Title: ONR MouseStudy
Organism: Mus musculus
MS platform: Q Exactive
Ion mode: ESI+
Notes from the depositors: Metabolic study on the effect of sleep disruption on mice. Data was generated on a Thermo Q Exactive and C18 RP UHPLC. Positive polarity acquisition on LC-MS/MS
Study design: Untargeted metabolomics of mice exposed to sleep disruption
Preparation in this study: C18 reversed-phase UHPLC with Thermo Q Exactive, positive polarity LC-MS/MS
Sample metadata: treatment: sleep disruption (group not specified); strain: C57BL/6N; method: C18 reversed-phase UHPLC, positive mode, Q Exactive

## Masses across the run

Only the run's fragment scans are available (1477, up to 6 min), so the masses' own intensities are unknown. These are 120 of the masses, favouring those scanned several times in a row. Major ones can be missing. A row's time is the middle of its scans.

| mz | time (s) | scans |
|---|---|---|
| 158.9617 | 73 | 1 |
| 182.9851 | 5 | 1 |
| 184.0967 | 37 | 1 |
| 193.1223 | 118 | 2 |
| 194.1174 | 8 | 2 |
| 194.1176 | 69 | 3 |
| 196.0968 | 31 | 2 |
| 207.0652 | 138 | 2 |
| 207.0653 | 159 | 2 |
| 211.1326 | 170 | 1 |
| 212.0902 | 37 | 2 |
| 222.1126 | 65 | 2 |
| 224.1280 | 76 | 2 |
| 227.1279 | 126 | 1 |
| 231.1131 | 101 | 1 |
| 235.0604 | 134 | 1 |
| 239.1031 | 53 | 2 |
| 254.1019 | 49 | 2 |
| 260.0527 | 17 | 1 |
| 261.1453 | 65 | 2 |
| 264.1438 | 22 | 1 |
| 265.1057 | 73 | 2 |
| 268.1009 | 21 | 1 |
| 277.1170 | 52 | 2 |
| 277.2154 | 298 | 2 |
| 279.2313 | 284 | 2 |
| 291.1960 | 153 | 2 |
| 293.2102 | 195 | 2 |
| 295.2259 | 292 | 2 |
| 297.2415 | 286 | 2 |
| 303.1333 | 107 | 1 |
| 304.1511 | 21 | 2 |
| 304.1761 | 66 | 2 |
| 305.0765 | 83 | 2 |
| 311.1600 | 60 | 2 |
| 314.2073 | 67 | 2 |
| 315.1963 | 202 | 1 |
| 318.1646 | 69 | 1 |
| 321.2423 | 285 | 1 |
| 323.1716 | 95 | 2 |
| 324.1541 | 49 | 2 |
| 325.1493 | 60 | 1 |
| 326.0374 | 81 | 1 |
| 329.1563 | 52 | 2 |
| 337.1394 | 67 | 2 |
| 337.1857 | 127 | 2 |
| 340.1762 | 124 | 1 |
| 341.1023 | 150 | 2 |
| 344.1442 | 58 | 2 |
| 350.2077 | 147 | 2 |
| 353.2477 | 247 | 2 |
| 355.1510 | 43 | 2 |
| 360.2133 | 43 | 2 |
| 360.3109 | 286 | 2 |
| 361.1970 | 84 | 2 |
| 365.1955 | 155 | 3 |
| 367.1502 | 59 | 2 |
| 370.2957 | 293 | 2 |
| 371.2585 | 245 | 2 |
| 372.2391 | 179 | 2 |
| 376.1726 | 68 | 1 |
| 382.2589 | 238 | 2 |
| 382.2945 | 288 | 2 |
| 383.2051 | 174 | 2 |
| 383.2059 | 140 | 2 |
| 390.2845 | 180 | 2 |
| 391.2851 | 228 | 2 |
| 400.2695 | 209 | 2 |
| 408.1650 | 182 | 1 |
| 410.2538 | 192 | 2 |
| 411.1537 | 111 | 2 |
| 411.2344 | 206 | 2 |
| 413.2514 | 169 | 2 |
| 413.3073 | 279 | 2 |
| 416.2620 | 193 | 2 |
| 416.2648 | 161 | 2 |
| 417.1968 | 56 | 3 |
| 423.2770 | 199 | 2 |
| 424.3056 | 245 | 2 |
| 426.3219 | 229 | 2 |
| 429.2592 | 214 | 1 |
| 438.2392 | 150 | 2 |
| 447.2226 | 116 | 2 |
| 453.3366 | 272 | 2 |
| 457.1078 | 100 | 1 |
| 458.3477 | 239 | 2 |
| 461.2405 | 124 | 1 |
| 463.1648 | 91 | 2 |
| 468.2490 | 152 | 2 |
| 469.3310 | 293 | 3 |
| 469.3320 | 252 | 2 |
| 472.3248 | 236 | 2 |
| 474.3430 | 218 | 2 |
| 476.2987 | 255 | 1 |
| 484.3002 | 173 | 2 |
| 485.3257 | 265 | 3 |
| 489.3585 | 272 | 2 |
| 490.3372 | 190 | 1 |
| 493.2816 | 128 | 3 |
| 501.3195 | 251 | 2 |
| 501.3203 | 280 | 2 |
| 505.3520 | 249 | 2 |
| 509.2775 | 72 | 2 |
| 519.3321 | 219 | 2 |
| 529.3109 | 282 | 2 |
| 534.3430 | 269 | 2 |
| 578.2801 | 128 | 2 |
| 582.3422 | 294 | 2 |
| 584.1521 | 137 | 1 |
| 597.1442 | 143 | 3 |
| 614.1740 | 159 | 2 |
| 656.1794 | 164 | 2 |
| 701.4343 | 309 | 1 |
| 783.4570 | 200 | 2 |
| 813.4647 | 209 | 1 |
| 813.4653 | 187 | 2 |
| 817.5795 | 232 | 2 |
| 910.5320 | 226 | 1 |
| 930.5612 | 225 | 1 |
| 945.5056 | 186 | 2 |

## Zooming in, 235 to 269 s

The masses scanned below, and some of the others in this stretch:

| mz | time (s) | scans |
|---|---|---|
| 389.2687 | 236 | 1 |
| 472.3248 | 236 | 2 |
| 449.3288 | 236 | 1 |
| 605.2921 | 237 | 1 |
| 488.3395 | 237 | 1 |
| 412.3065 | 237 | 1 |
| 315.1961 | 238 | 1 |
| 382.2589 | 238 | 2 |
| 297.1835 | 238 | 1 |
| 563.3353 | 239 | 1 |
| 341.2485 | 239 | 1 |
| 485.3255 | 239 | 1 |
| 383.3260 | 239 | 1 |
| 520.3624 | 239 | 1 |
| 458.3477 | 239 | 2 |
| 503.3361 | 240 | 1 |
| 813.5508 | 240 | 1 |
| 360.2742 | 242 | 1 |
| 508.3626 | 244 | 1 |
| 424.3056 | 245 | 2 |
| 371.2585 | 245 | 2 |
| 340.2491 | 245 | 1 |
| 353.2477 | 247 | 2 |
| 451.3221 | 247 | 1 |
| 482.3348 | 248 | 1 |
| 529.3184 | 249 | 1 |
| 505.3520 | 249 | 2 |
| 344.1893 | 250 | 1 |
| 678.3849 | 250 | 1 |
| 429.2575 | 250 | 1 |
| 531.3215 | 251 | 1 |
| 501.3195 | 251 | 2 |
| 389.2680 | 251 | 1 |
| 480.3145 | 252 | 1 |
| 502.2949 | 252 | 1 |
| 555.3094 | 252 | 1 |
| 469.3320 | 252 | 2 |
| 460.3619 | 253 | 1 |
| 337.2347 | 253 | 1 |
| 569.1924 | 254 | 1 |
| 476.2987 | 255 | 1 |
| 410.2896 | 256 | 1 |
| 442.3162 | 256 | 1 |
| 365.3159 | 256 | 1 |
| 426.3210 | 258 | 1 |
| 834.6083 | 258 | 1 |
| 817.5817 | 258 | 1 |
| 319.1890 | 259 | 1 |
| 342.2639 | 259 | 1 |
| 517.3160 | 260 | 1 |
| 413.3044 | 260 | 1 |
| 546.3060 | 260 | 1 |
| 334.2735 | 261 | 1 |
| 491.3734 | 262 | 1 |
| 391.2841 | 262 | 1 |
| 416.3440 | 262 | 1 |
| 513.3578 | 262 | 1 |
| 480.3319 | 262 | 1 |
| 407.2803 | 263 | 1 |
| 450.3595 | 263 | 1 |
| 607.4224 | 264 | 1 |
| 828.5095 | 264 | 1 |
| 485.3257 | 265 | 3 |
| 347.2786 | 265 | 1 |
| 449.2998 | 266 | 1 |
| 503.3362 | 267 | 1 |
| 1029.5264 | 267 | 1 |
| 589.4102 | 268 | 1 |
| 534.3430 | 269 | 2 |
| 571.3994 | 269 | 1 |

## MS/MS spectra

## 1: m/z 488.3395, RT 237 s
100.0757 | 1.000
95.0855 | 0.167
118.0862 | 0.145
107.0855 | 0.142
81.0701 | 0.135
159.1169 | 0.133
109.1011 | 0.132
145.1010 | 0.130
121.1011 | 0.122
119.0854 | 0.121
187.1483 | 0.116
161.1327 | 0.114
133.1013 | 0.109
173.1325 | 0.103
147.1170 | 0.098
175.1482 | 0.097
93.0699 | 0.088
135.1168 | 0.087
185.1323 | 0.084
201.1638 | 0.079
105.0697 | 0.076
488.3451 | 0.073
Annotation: Ion formula probably C29H46NO5+. Another ion of the same compound would help confirm this.
Annotated peaks: 201.1638 = C15H21+ | 187.1483 = C14H19+ | 185.1323 = C14H17+ | 175.1482 = C13H19+ | 173.1325 = C13H17+ | 161.1327 = C12H17+ | 159.1169 = C12H15+ | 147.1170 = C11H15+ | 145.1010 = C11H13+ | 135.1168 = C10H15+ | 133.1013 = C10H13+ | 121.1011 = C9H13+ | 119.0854 = C9H11+ | 109.1011 = C8H13+ | 107.0855 = C8H11+ | 105.0697 = C8H9+ | 95.0855 = C7H11+ | 93.0699 = C7H9+ | 81.0701 = C6H9+

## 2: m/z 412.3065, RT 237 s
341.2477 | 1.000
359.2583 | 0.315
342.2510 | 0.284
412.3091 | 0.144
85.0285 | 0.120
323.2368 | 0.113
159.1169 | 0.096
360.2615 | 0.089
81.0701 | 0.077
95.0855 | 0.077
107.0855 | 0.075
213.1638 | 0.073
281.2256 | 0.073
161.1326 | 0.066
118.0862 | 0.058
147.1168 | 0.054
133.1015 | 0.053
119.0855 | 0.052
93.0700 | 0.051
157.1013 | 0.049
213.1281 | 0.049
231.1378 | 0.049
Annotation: Composition C23H42NO5+; not identified further.
Annotated peaks: 412.3091 = C23H42NO5+ precursor | 359.2583 = C23H35O3+ | 341.2477 = C23H33O2+ | 323.2368 = C23H31O+ | 281.2256 = C21H29+ | 213.1638 = C16H21+ | 213.1281 = C15H17O+ | 161.1326 = C12H17+ | 159.1169 = C12H15+ | 157.1013 = C12H13+ | 147.1168 = C11H15+ | 133.1015 = C10H13+ | 119.0855 = C9H11+ | 107.0855 = C8H11+ | 95.0855 = C7H11+ | 93.0700 = C7H9+ | 85.0285 = C4H5O2+ | 81.0701 = C6H9+

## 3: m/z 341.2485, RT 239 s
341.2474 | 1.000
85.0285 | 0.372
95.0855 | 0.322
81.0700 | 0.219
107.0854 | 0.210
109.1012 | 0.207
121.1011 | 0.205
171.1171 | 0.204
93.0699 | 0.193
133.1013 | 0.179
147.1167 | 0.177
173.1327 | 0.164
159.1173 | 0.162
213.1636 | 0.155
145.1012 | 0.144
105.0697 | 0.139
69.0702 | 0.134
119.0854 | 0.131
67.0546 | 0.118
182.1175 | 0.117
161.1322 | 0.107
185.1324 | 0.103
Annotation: Composition C23H33O2+; not identified further.
Annotated peaks: 341.2474 = C23H33O2+ precursor | 213.1636 = C16H21+ | 185.1324 = C14H17+ | 173.1327 = C13H17+ | 171.1171 = C13H15+ | 161.1322 = C12H17+ | 159.1173 = C12H15+ | 147.1167 = C11H15+ | 145.1012 = C11H13+ | 133.1013 = C10H13+ | 121.1011 = C9H13+ | 119.0854 = C9H11+ | 109.1012 = C8H13+ | 107.0854 = C8H11+ | 105.0697 = C8H9+ | 95.0855 = C7H11+ | 93.0699 = C7H9+ | 85.0285 = C4H5O2+ | 81.0700 = C6H9+ | 69.0702 = C5H9+ | 67.0546 = C5H7+

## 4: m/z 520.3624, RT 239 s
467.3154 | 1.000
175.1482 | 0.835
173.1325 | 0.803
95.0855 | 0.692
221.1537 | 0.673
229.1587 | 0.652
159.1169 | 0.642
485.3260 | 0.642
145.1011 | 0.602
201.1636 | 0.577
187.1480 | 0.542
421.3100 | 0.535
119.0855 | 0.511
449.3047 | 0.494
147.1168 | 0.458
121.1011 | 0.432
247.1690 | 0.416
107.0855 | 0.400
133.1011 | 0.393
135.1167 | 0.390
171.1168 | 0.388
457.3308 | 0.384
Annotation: Ion C30H50NO6+, likely [M+NH4]+ of C30H46O6; structure open.
Annotated peaks: 485.3260 = C30H45O5+ | 467.3154 = C30H43O4+ | 457.3308 = C29H45O4+ | 449.3047 = C30H41O3+ | 421.3100 = C29H41O2+ | 247.1690 = C16H23O2+ | 229.1587 = C16H21O+ | 221.1537 = C14H21O2+ | 201.1636 = C15H21+ | 187.1480 = C14H19+ | 175.1482 = C13H19+ | 173.1325 = C13H17+ | 171.1168 = C13H15+ | 159.1169 = C12H15+ | 147.1168 = C11H15+ | 145.1011 = C11H13+ | 135.1167 = C10H15+ | 133.1011 = C10H13+ | 121.1011 = C9H13+ | 119.0855 = C9H11+ | 107.0855 = C8H11+ | 95.0855 = C7H11+
Ranked candidates for C30H46O6 [M+NH4]+: ilexgeninA, CC1CCC2(C(=O)O)CCC3(C)C(=CCC4C5(C)CCC(O)C(C)(C(=O)O)C5CCC43C)C2C1(C)O 11% | 1-Hydroxy-2-oxopomolic acid, CC1CCC2(C(=O)O)CCC3(C)C(=CCC4C5(C)C(O)C(=O)C(O)C(C)(C)C5CCC43C)C2C1(C)O 7% | none of these 82%

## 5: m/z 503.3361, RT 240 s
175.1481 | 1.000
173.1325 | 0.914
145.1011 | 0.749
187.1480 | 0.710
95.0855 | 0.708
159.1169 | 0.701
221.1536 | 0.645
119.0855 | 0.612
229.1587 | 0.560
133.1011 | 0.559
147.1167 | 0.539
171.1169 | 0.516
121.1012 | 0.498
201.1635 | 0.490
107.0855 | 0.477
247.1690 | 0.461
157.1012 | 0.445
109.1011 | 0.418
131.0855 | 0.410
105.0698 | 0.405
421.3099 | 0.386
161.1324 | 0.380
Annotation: Comes out with scan 4, and together they fit one molecule, C30H46O6, as [M+NH4]+ there and [M+H]+ here. Level 3: C30H46O6 | [M+H]+ | ilexgeninA or isomer | CC1CCC2(C(=O)O)CCC3(C)C(=CCC4C5(C)CCC(O)C(C)(C(=O)O)C5CCC43C)C2C1(C)O.
Annotated peaks: 421.3099 = C29H41O2+ | 247.1690 = C16H23O2+ | 221.1536 = C14H21O2+ | 201.1635 = C15H21+ | 187.1480 = C14H19+ | 175.1481 = C13H19+ | 173.1325 = C13H17+ | 171.1169 = C13H15+ | 161.1324 = C12H17+ | 159.1169 = C12H15+ | 157.1012 = C12H13+ | 147.1167 = C11H15+ | 145.1011 = C11H13+ | 133.1011 = C10H13+ | 131.0855 = C10H11+ | 121.1012 = C9H13+ | 119.0855 = C9H11+ | 109.1011 = C8H13+ | 107.0855 = C8H11+ | 105.0698 = C8H9+ | 95.0855 = C7H11+

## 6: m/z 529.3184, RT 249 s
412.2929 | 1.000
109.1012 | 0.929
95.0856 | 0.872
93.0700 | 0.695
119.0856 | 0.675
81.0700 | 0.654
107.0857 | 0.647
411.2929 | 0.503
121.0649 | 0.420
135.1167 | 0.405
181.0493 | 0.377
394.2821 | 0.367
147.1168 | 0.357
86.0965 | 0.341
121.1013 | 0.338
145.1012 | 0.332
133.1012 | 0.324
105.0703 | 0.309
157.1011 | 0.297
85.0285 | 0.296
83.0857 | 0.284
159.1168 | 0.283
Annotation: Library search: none. No formula scored well. Low-mass fragments fit 159.1168 C12H15+, 157.1011 C12H13+, 147.1168 C11H15+, 145.1012 C11H13+, 135.1167 C10H15+, 133.1012 C10H13+, 121.1013 C9H13+, 119.0856 C9H11+, 109.1012 C8H13+, 107.0857 C8H11+, 105.0703 C8H9+, 95.0856 C7H11+, 93.0700 C7H9+, 86.0965 C5H12N+, 85.0285 C4H5O2+, 83.0857 C6H11+, 81.0700 C6H9+.

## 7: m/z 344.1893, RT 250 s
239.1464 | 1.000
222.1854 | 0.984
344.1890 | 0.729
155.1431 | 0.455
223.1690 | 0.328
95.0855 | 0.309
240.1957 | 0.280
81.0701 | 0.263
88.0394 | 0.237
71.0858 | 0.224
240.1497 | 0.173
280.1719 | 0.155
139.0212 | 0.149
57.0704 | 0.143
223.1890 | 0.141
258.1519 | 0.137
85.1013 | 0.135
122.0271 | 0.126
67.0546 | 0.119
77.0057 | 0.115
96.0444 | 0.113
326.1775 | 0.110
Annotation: Ion C17H30NO4S+, likely [M+H]+ of C17H29NO4S; structure open. Class: Carboxylic acids and derivatives.
Annotated peaks: 344.1890 = C17H30NO4S+ precursor | 326.1775 = C17H28NO3S+ | 280.1719 = C16H26NOS+ | 258.1519 = C13H24NO2S+ | 240.1957 = C14H26NO2+ | 239.1464 = C14H23OS+ | 223.1690 = C14H23O2+ | 222.1854 = C14H24NO+ | 155.1431 = C10H19O+ | 139.0212 = C7H7OS+ | 122.0271 = C3H8NO2S+ | 96.0444 = C5H6NO+ | 95.0855 = C7H11+ | 88.0394 = C3H6NO2+ | 85.1013 = C6H13+ | 81.0701 = C6H9+ | 77.0057 = C2H5OS+ | 71.0858 = C5H11+ | 67.0546 = C5H7+ | 57.0704 = C4H9+

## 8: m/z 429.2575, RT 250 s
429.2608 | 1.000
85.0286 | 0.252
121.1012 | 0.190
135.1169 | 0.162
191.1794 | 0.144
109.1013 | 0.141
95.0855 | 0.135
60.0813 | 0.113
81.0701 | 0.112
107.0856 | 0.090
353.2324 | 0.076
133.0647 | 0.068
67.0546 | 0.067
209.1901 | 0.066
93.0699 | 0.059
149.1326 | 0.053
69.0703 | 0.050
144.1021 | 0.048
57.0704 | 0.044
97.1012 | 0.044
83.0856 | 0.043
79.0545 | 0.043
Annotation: Ion C24H38NaO5+, likely [M+Na]+ of C24H38O5; structure open.
Annotated peaks: 429.2608 = C24H38NaO5+ precursor | 353.2324 = C20H33O5+ | 209.1901 = C14H25O+ | 191.1794 = C14H23+ | 149.1326 = C11H17+ | 135.1169 = C10H15+ | 133.0647 = C9H9O+ | 121.1012 = C9H13+ | 109.1013 = C8H13+ | 107.0856 = C8H11+ | 97.1012 = C7H13+ | 95.0855 = C7H11+ | 93.0699 = C7H9+ | 85.0286 = C4H5O2+ | 83.0856 = C6H11+ | 81.0701 = C6H9+ | 79.0545 = C6H7+ | 69.0703 = C5H9+ | 67.0546 = C5H7+ | 57.0704 = C4H9+
Ranked candidates for C24H38O5 [M+Na]+: 3-Dehydrocholic acid, CC(CCC(=O)O)C1CCC2C3C(O)CC4CC(=O)CCC4(C)C3CC(O)C12C 14% | Alfaprostol, COC(=O)CCCC=CCC1C(O)CC(O)C1C#CC(O)CCC1CCCCC1 11% | 3alpha,6beta,7beta-Trihydroxy-5beta-chol-22-en-24-oic Acid, CC(C=CC(=O)O)C1CCC2C3C(O)C(O)C4CC(O)CCC4(C)C3CCC12C 5% | none of these 70%

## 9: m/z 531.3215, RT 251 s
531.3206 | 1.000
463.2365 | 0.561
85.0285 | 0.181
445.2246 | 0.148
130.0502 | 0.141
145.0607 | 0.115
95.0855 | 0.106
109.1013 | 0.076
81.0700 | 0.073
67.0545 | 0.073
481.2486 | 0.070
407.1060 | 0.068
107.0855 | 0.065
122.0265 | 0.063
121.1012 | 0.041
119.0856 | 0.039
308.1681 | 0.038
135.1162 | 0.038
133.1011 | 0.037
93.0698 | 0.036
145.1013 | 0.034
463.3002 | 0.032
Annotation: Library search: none. No formula scored well. Low-mass fragments fit 145.1013 C11H13+, 145.0607 C5H9N2O3+, 135.1162 C10H15+, 133.1011 C10H13+, 130.0502 C5H8NO3+, 121.1012 C9H13+, 119.0856 C9H11+, 109.1013 C8H13+, 107.0855 C8H11+, 95.0855 C7H11+, 93.0698 C7H9+, 85.0285 C4H5O2+, 81.0700 C6H9+, 67.0545 C5H7+.

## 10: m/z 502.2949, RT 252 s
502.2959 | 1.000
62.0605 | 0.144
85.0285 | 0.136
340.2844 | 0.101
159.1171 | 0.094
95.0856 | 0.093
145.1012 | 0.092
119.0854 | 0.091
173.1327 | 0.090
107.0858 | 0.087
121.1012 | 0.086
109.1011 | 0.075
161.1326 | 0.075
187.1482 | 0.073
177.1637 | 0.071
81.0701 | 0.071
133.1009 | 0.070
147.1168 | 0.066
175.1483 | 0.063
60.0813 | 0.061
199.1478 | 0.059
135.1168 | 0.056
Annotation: Ion C27H45NNaO4S+, likely [M+Na]+ of C27H45NO4S; structure open. Class: Steroids and steroid derivatives. Another ion of the same compound would help confirm this.
Annotated peaks: 502.2959 = C27H45NNaO4S+ precursor | 199.1478 = C15H19+ | 187.1482 = C14H19+ | 177.1637 = C13H21+ | 175.1483 = C13H19+ | 173.1327 = C13H17+ | 161.1326 = C12H17+ | 159.1171 = C12H15+ | 147.1168 = C11H15+ | 145.1012 = C11H13+ | 135.1168 = C10H15+ | 133.1009 = C10H13+ | 121.1012 = C9H13+ | 119.0854 = C9H11+ | 109.1011 = C8H13+ | 107.0858 = C8H11+ | 95.0856 = C7H11+ | 85.0285 = C4H5O2+ | 81.0701 = C6H9+ | 62.0605 = C2H8NO+ | 60.0813 = C3H10N+

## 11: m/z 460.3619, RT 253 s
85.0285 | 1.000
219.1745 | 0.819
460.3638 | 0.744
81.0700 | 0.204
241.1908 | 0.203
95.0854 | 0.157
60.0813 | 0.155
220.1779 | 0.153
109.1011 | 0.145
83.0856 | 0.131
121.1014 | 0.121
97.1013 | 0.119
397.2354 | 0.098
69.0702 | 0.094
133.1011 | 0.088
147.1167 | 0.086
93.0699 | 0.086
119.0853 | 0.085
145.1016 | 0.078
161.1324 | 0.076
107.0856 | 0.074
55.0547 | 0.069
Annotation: CAR 18:0;O2, C25H49NO6, [M+H]+; acylcarnitine by its class-specific fragments.
Annotated peaks: 460.3638 = C25H50NO6+ precursor | 219.1745 = C15H23O+ | 161.1324 = C12H17+ | 147.1167 = C11H15+ | 145.1016 = C11H13+ | 133.1011 = C10H13+ | 121.1014 = C9H13+ | 119.0853 = C9H11+ | 109.1011 = C8H13+ | 107.0856 = C8H11+ | 97.1013 = C7H13+ | 95.0854 = C7H11+ | 93.0699 = C7H9+ | 85.0285 = C4H5O2+ | 83.0856 = C6H11+ | 81.0700 = C6H9+ | 69.0702 = C5H9+ | 60.0813 = C3H10N+ | 55.0547 = C4H7+

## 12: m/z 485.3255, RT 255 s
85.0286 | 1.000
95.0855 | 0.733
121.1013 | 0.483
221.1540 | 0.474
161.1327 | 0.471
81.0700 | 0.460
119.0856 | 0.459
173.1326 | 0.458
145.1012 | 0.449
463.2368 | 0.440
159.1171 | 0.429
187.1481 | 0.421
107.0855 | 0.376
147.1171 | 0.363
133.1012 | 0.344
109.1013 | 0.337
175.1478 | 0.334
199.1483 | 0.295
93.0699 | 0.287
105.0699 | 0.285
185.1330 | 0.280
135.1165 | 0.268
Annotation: Composition C30H45O5+; not identified further.
Annotated peaks: 221.1540 = C14H21O2+ | 199.1483 = C15H19+ | 187.1481 = C14H19+ | 185.1330 = C14H17+ | 175.1478 = C13H19+ | 173.1326 = C13H17+ | 161.1327 = C12H17+ | 159.1171 = C12H15+ | 147.1171 = C11H15+ | 145.1012 = C11H13+ | 135.1165 = C10H15+ | 133.1012 = C10H13+ | 121.1013 = C9H13+ | 119.0856 = C9H11+ | 109.1013 = C8H13+ | 107.0855 = C8H11+ | 105.0699 = C8H9+ | 95.0855 = C7H11+ | 93.0699 = C7H9+ | 85.0286 = C4H5O2+ | 81.0700 = C6H9+

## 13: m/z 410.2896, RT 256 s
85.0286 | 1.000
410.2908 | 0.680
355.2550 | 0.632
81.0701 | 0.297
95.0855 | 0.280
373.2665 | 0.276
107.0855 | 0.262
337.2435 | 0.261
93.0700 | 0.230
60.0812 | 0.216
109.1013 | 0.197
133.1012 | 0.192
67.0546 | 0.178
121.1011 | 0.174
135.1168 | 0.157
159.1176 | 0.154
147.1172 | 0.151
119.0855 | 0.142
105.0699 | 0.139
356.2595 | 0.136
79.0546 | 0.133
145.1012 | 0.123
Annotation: CAR 16:3;O, C23H39NO5, [M+H]+; acylcarnitine by its class-specific fragments.
Annotated peaks: 410.2908 = C23H40NO5+ precursor | 159.1176 = C12H15+ | 147.1172 = C11H15+ | 145.1012 = C11H13+ | 135.1168 = C10H15+ | 133.1012 = C10H13+ | 121.1011 = C9H13+ | 119.0855 = C9H11+ | 109.1013 = C8H13+ | 107.0855 = C8H11+ | 105.0699 = C8H9+ | 95.0855 = C7H11+ | 93.0700 = C7H9+ | 85.0286 = C4H5O2+ | 81.0701 = C6H9+ | 79.0546 = C6H7+ | 67.0546 = C5H7+ | 60.0812 = C3H10N+

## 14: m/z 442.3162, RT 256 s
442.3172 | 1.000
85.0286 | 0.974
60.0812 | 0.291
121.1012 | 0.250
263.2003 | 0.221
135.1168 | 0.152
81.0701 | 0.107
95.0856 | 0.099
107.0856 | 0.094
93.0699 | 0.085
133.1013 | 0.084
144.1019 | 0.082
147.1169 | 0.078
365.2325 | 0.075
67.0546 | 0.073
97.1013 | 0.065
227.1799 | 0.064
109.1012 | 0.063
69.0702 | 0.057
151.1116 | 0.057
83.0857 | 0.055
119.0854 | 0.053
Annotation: Fragments are those of a acylcarnitine. Mass fits CAR 17:2;O2, C24H43NO6, as [M+H]+.
Annotated peaks: 442.3172 = C24H44NO6+ precursor | 365.2325 = C21H33O5+ | 263.2003 = C17H27O2+ | 227.1799 = C17H23+ | 151.1116 = C10H15O+ | 147.1169 = C11H15+ | 144.1019 = C7H14NO2+ | 135.1168 = C10H15+ | 133.1013 = C10H13+ | 121.1012 = C9H13+ | 119.0854 = C9H11+ | 109.1012 = C8H13+ | 107.0856 = C8H11+ | 97.1013 = C7H13+ | 95.0856 = C7H11+ | 93.0699 = C7H9+ | 85.0286 = C4H5O2+ | 83.0857 = C6H11+ | 81.0701 = C6H9+ | 69.0702 = C5H9+ | 67.0546 = C5H7+ | 60.0812 = C3H10N+

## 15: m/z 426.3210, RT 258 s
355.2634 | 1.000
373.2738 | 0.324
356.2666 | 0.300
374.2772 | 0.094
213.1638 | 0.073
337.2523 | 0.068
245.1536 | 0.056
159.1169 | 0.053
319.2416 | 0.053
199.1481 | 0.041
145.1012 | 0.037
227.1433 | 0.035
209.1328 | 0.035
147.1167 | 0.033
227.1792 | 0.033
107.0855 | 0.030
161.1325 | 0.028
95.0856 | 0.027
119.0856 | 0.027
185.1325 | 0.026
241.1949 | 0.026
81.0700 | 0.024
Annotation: Neutral formula C24H40O5 ([M+NH4]+); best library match cholic acid, SMILES CC(CCC(=O)O)C1CCC2C3C(O)CC4CC(O)CCC4(C)C3CC(O)C12C.
Annotated peaks: 373.2738 = C24H37O3+ | 355.2634 = C24H35O2+ | 337.2523 = C24H33O+ | 227.1792 = C17H23+ | 227.1433 = C16H19O+ | 213.1638 = C16H21+ | 209.1328 = C16H17+ | 199.1481 = C15H19+ | 185.1325 = C14H17+ | 161.1325 = C12H17+ | 159.1169 = C12H15+ | 147.1167 = C11H15+ | 145.1012 = C11H13+ | 119.0856 = C9H11+ | 107.0855 = C8H11+ | 95.0856 = C7H11+ | 81.0700 = C6H9+

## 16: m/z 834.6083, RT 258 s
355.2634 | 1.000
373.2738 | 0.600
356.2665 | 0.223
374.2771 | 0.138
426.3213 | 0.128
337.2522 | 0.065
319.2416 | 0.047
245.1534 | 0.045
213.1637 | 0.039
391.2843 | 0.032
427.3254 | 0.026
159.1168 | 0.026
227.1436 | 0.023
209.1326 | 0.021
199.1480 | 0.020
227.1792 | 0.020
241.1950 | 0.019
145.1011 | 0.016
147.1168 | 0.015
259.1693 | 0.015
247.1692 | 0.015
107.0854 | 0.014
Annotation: Elutes with scan 15, and together they fit one molecule, C24H40O5, as [M+NH4]+ there and [2M+NH4]+ here. That would make the ion C48H84NO10+.
Annotated peaks: 426.3213 = C24H44NO5+ | 373.2738 = C24H37O3+ | 355.2634 = C24H35O2+ | 337.2522 = C24H33O+ | 319.2416 = C24H31+ | 245.1534 = C16H21O2+

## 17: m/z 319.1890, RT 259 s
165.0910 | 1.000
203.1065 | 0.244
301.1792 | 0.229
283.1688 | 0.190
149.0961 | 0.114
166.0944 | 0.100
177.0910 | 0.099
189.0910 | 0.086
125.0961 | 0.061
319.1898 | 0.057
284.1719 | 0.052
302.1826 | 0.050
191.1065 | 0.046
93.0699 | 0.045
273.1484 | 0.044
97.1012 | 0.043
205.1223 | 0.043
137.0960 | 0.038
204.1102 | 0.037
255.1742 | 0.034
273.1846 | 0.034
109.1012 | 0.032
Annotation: Composition C19H27O4+; not identified further.
Annotated peaks: 319.1898 = C19H27O4+ precursor | 301.1792 = C19H25O3+ | 283.1688 = C19H23O2+ | 273.1484 = C17H21O3+ | 205.1223 = C13H17O2+ | 203.1065 = C13H15O2+ | 191.1065 = C12H15O2+ | 189.0910 = C12H13O2+ | 177.0910 = C11H13O2+ | 165.0910 = C10H13O2+ | 149.0961 = C10H13O+ | 125.0961 = C8H13O+ | 97.1012 = C7H13+ | 93.0699 = C7H9+

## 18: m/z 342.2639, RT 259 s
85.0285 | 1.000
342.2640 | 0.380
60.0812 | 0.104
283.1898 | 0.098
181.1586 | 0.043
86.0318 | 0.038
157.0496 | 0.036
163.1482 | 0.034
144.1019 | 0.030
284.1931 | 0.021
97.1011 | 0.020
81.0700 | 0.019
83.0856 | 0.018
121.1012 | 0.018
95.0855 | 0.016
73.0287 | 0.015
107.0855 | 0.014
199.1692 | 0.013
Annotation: [M+H]+ of CAR 12:1, C19H35NO4 (rule-based lipid annotation).
Annotated peaks: 342.2640 = C19H36NO4+ precursor | 283.1898 = C16H27O4+ | 181.1586 = C12H21O+ | 85.0285 = C4H5O2+ | 60.0812 = C3H10N+

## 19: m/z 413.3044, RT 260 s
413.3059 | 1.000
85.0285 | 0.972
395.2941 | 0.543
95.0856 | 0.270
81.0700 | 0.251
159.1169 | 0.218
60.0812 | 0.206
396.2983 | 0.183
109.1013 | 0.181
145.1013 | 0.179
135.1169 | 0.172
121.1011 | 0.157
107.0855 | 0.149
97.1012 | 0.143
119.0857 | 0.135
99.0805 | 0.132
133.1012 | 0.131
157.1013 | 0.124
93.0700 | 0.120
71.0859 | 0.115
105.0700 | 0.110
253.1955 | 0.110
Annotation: Ion formula probably C27H41O3+.
Annotated peaks: 413.3059 = C27H41O3+ precursor | 395.2941 = C27H39O2+ | 253.1955 = C19H25+ | 159.1169 = C12H15+ | 157.1013 = C12H13+ | 145.1013 = C11H13+ | 135.1169 = C10H15+ | 133.1012 = C10H13+ | 121.1011 = C9H13+ | 119.0857 = C9H11+ | 109.1013 = C8H13+ | 107.0855 = C8H11+ | 105.0700 = C8H9+ | 99.0805 = C6H11O+ | 97.1012 = C7H13+ | 95.0856 = C7H11+ | 93.0700 = C7H9+ | 85.0285 = C4H5O2+ | 81.0700 = C6H9+ | 71.0859 = C5H11+

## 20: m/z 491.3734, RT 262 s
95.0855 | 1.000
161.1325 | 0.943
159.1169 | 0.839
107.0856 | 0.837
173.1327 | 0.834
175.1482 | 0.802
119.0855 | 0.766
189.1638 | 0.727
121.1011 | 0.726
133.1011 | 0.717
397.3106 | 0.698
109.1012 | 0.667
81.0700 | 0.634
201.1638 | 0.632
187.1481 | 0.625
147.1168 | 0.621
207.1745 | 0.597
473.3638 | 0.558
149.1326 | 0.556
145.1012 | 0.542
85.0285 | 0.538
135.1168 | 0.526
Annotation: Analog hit: Protopanaxatriol | CC(C)=CCCC(C)(O)C1CCC2(C)C1C(O)CC1C3(C)CCC(O)C(C)(C)C3C(O)CC12C | [M+H]+ | delta +13.9793 | +O -H2. Likely C30H50O5, observed as [M+H]+. Treat the relationship as a lead only.
Annotated peaks: 473.3638 = C30H49O4+ | 207.1745 = C14H23O+ | 189.1638 = C14H21+ | 187.1481 = C14H19+ | 175.1482 = C13H19+ | 173.1327 = C13H17+ | 161.1325 = C12H17+ | 159.1169 = C12H15+ | 149.1326 = C11H17+ | 147.1168 = C11H15+ | 145.1012 = C11H13+ | 135.1168 = C10H15+ | 133.1011 = C10H13+ | 121.1011 = C9H13+ | 119.0855 = C9H11+ | 109.1012 = C8H13+ | 107.0856 = C8H11+ | 95.0855 = C7H11+ | 81.0700 = C6H9+

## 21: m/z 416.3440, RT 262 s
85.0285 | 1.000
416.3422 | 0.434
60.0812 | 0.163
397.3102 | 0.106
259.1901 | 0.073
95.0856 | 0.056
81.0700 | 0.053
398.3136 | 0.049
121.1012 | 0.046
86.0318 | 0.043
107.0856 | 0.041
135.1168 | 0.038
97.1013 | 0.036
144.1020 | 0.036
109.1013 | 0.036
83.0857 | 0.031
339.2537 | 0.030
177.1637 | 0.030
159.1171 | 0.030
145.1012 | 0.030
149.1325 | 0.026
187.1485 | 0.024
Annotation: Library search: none. No formula scored well. Low-mass fragments fit 95.0856 C7H11+, 85.0285 C4H5O2+, 81.0700 C6H9+, 60.0812 C3H10N+. Often a marker: 85.0285 (the acylcarnitine marker); isomers are possible.

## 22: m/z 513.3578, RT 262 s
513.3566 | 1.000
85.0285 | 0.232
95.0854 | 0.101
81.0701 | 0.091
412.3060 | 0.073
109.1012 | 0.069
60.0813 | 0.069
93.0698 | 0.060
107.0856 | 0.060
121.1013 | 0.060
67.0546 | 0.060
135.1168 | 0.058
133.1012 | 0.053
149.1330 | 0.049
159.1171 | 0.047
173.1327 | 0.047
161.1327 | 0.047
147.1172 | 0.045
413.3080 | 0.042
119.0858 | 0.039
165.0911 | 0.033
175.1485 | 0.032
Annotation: Comes out with scan 20, and the two masses fit one molecule, C30H50O5, as [M+H]+ there and [M+Na]+ here. From this scan alone: Composition C32H49O5+; not identified further. Class: Prenol lipids.
Annotated peaks: 513.3566 = C32H49O5+ precursor | 175.1485 = C13H19+ | 173.1327 = C13H17+ | 165.0911 = C10H13O2+ | 161.1327 = C12H17+ | 159.1171 = C12H15+ | 149.1330 = C11H17+ | 147.1172 = C11H15+ | 135.1168 = C10H15+ | 133.1012 = C10H13+ | 121.1013 = C9H13+ | 119.0858 = C9H11+ | 109.1012 = C8H13+ | 107.0856 = C8H11+ | 95.0854 = C7H11+ | 93.0698 = C7H9+ | 85.0285 = C4H5O2+ | 81.0701 = C6H9+ | 67.0546 = C5H7+

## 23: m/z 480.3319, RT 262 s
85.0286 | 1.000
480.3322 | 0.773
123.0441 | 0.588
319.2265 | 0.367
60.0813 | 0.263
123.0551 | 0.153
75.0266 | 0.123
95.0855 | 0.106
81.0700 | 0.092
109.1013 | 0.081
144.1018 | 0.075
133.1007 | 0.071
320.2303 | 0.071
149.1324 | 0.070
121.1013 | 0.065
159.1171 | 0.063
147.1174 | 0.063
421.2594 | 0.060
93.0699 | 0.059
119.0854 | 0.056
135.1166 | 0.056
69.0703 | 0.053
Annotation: Lipid: CAR 20:4;O2 (C27H45NO6, [M+H]+).
Annotated peaks: 480.3322 = C27H46NO6+ precursor | 421.2594 = C24H37O6+ | 319.2265 = C20H31O3+ | 159.1171 = C12H15+ | 149.1324 = C11H17+ | 147.1174 = C11H15+ | 144.1018 = C7H14NO2+ | 135.1166 = C10H15+ | 133.1007 = C10H13+ | 123.0441 = C7H7O2+ | 121.1013 = C9H13+ | 119.0854 = C9H11+ | 109.1013 = C8H13+ | 95.0855 = C7H11+ | 93.0699 = C7H9+ | 85.0286 = C4H5O2+ | 81.0700 = C6H9+ | 69.0703 = C5H9+ | 60.0813 = C3H10N+

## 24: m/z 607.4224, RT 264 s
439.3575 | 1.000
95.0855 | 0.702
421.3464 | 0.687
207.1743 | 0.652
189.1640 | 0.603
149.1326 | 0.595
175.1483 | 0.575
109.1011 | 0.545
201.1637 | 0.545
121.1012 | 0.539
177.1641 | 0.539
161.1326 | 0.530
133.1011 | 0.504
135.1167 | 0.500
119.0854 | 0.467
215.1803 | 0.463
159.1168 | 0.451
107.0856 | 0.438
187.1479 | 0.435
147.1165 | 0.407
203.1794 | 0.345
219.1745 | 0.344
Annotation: Ion C35H59O8+, likely [M+H]+ of C35H58O8; structure open.
Annotated peaks: 439.3575 = C30H47O2+ | 219.1745 = C15H23O+ | 215.1803 = C16H23+ | 207.1743 = C14H23O+ | 203.1794 = C15H23+ | 201.1637 = C15H21+ | 189.1640 = C14H21+ | 187.1479 = C14H19+ | 177.1641 = C13H21+ | 175.1483 = C13H19+ | 161.1326 = C12H17+ | 159.1168 = C12H15+ | 149.1326 = C11H17+ | 147.1165 = C11H15+ | 135.1167 = C10H15+ | 133.1011 = C10H13+ | 121.1012 = C9H13+ | 119.0854 = C9H11+ | 109.1011 = C8H13+ | 107.0856 = C8H11+ | 95.0855 = C7H11+
Ranked candidates for C35H58O8 [M+H]+: CC1(C)CC2C3=CCC4C5(C)CCC(O)C(C)(CO)C5CCC4(C)C3(C)CCC2(C)C(OC2OCC(O)C(O)C2O)C1O 13% | CC1(C)CC2C3=CCC4C5(C)CCC(O)C(C)(CO)C5CCC4(C)C3(C)CCC2(C)C(O)C1OC1OCC(O)C(O)C1O 5% | none of these 82%

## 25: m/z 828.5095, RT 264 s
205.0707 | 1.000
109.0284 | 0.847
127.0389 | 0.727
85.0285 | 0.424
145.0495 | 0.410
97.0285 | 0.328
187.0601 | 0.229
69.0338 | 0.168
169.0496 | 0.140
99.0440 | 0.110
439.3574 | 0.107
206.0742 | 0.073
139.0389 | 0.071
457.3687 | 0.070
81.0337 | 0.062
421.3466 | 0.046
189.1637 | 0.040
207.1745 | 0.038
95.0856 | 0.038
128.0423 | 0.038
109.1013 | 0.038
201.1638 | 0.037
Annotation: Ion C43H74NO14+, likely [M+NH4]+ of C43H70O14; structure open. Class: Prenol lipids.
Annotated peaks: 457.3687 = C30H49O3+ | 439.3574 = C30H47O2+ | 421.3466 = C30H45O+ | 205.0707 = C8H13O6+ | 187.0601 = C8H11O5+ | 169.0496 = C8H9O4+ | 145.0495 = C6H9O4+ | 139.0389 = C7H7O3+ | 127.0389 = C6H7O3+ | 109.0284 = C6H5O2+ | 99.0440 = C5H7O2+ | 97.0285 = C5H5O2+ | 85.0285 = C4H5O2+ | 81.0337 = C5H5O+ | 69.0338 = C4H5O+

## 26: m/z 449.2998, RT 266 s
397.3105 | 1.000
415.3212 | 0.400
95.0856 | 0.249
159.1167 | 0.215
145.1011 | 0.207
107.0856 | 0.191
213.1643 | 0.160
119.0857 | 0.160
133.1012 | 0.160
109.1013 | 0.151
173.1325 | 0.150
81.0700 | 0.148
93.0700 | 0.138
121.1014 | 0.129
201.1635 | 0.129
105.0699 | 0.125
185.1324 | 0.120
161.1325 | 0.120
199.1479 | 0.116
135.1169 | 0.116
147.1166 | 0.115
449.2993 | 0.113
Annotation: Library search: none. No formula scored well. Low-mass fragments fit 173.1325 C13H17+, 161.1325 C12H17+, 159.1167 C12H15+, 147.1166 C11H15+, 145.1011 C11H13+, 135.1169 C10H15+, 133.1012 C10H13+, 121.1014 C9H13+, 119.0857 C9H11+, 109.1013 C8H13+, 107.0856 C8H11+, 105.0699 C8H9+, 95.0856 C7H11+, 93.0700 C7H9+, 81.0700 C6H9+.

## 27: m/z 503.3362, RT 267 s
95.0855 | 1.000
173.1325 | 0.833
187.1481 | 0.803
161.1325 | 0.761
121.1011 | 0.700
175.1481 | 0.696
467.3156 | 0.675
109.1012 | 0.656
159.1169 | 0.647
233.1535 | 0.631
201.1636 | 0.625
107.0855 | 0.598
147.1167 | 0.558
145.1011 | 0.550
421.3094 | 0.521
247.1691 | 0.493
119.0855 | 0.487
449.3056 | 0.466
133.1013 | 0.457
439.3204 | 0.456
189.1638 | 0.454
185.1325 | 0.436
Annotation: C30H46O6, [M+H]+: ilexgeninA or an isomer (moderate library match). CC1CCC2(C(=O)O)CCC3(C)C(=CCC4C5(C)CCC(O)C(C)(C(=O)O)C5CCC43C)C2C1(C)O.
Annotated peaks: 467.3156 = C30H43O4+ | 439.3204 = C29H43O3+ | 421.3094 = C29H41O2+ | 247.1691 = C16H23O2+ | 201.1636 = C15H21+ | 189.1638 = C14H21+ | 187.1481 = C14H19+ | 185.1325 = C14H17+ | 175.1481 = C13H19+ | 173.1325 = C13H17+ | 161.1325 = C12H17+ | 159.1169 = C12H15+ | 147.1167 = C11H15+ | 145.1011 = C11H13+ | 133.1013 = C10H13+ | 121.1011 = C9H13+ | 119.0855 = C9H11+ | 109.1012 = C8H13+ | 107.0855 = C8H11+ | 95.0855 = C7H11+

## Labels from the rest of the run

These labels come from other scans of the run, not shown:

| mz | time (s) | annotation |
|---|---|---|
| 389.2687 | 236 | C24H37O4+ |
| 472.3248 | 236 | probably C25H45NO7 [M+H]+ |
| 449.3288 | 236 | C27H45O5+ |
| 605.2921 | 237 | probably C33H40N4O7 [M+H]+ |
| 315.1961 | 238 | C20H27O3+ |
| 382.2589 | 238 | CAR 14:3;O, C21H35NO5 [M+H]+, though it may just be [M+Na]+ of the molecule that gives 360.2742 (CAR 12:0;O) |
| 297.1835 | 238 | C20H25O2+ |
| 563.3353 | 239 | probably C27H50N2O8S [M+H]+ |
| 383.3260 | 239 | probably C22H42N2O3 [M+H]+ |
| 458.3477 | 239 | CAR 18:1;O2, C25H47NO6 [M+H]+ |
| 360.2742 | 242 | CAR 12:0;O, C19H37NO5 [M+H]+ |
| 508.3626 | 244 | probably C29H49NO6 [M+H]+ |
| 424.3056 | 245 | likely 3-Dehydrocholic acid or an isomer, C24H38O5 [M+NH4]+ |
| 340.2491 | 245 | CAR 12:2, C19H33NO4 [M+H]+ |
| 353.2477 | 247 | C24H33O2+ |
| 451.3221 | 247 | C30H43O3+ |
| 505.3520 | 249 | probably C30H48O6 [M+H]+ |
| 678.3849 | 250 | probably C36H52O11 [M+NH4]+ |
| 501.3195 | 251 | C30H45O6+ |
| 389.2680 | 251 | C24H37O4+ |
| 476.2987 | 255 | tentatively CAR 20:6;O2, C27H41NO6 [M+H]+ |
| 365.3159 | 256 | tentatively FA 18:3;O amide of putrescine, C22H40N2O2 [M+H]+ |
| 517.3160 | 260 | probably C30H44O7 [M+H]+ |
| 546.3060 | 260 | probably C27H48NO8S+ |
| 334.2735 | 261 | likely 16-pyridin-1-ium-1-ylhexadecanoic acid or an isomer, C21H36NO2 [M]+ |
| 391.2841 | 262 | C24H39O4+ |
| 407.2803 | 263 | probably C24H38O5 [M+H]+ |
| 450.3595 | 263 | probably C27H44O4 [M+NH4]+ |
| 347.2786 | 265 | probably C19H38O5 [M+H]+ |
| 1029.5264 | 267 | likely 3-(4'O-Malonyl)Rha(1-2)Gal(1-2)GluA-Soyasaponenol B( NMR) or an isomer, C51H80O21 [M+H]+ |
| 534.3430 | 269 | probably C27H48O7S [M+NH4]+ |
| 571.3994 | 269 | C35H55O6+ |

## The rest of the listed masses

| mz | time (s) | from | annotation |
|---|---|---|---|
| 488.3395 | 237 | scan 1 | tentatively C29H46NO5+ |
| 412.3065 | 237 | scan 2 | C23H42NO5+ |
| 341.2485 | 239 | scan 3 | C23H33O2+ |
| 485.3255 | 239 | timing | probably [M+H-H2O]+ of the molecule that gives 503.3361 (tentatively ilexgeninA or an isomer) |
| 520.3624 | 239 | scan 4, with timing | probably [M+NH4]+ of the molecule that gives 503.3361 (tentatively ilexgeninA or an isomer) |
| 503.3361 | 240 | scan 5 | tentatively ilexgeninA or an isomer, C30H46O6 [M+H]+ |
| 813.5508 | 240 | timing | probably [2M+H]+ of the molecule that gives 424.3056 (likely 3-Dehydrocholic acid or an isomer) |
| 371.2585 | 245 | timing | probably [M+H-2H2O]+ of the molecule that gives 424.3056 (likely 3-Dehydrocholic acid or an isomer) |
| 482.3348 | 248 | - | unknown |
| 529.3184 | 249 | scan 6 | unknown |
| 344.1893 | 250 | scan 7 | probably C17H29NO4S [M+H]+ |
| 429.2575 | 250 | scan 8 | probably C24H38O5 [M+Na]+ |
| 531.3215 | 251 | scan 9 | unknown |
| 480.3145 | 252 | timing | probably [M+H]+ of the molecule that gives 502.2949 (C27H45NO4S) |
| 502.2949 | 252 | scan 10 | probably C27H45NO4S [M+Na]+ |
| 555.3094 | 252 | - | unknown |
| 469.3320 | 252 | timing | probably [M+H-2H2O]+ of the molecule that gives 505.3520 (C30H48O6) |
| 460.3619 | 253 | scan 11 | CAR 18:0;O2, C25H49NO6 [M+H]+ |
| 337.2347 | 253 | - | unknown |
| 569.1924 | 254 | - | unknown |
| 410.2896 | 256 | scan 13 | CAR 16:3;O, C23H39NO5 [M+H]+ |
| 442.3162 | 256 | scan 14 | CAR 17:2;O2, C24H43NO6 [M+H]+ |
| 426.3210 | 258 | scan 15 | putatively cholic acid, C24H40O5 [M+NH4]+ |
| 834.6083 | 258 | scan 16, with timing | probably [2M+NH4]+ of the molecule that gives 426.3210 (putatively cholic acid) |
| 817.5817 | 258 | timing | probably [2M+H]+ of the molecule that gives 426.3210 (putatively cholic acid) |
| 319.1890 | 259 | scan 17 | C19H27O4+ |
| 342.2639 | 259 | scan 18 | CAR 12:1, C19H35NO4 [M+H]+ |
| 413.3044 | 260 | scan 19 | tentatively C27H41O3+ |
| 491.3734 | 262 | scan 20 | probably C30H50O5 [M+H]+ |
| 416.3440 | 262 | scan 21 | unknown |
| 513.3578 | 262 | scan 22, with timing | C32H49O5+, though it may just be [M+Na]+ of the molecule that gives 491.3734 (C30H50O5) |
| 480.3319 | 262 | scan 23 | CAR 20:4;O2, C27H45NO6 [M+H]+ |
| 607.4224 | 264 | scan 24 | probably C35H58O8 [M+H]+ |
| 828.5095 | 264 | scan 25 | probably C43H70O14 [M+NH4]+ |
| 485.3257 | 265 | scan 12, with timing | probably [M+H-H2O]+ of the molecule that gives 503.3362 (tentatively ilexgeninA or an isomer) |
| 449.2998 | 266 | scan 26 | unknown |
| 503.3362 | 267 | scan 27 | tentatively ilexgeninA or an isomer, C30H46O6 [M+H]+ |
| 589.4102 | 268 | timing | probably [M+H-H2O]+ of the molecule that gives 607.4224 (C35H58O8) |

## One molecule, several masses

- At 240 s, 3 masses probably come from one molecule, tentatively ilexgeninA or an isomer (C30H46O6): 503.3361 [M+H]+, 520.3624 [M+NH4]+ and 485.3255 [M+H-H2O]+.
- At 245 s, 3 masses probably come from one molecule, likely 3-Dehydrocholic acid or an isomer (C24H38O5): 424.3056 [M+NH4]+, 371.2585 [M+H-2H2O]+ and 813.5508 [2M+H]+.
- At 249 s, 2 masses probably come from one molecule, C30H48O6: 505.3520 [M+H]+ and 469.3320 [M+H-2H2O]+.
- At 252 s, 2 masses probably come from one molecule, C27H45NO4S: 502.2949 [M+Na]+ and 480.3145 [M+H]+.
- At 258 s, 3 masses probably come from one molecule, putatively cholic acid (C24H40O5): 426.3210 [M+NH4]+, 817.5817 [2M+H]+ and 834.6083 [2M+NH4]+.
- At 264 s, 2 masses probably come from one molecule, C35H58O8: 607.4224 [M+H]+ and 589.4102 [M+H-H2O]+.
- At 267 s, 2 masses probably come from one molecule, tentatively ilexgeninA or an isomer (C30H46O6): 503.3362 [M+H]+ and 485.3257 [M+H-H2O]+.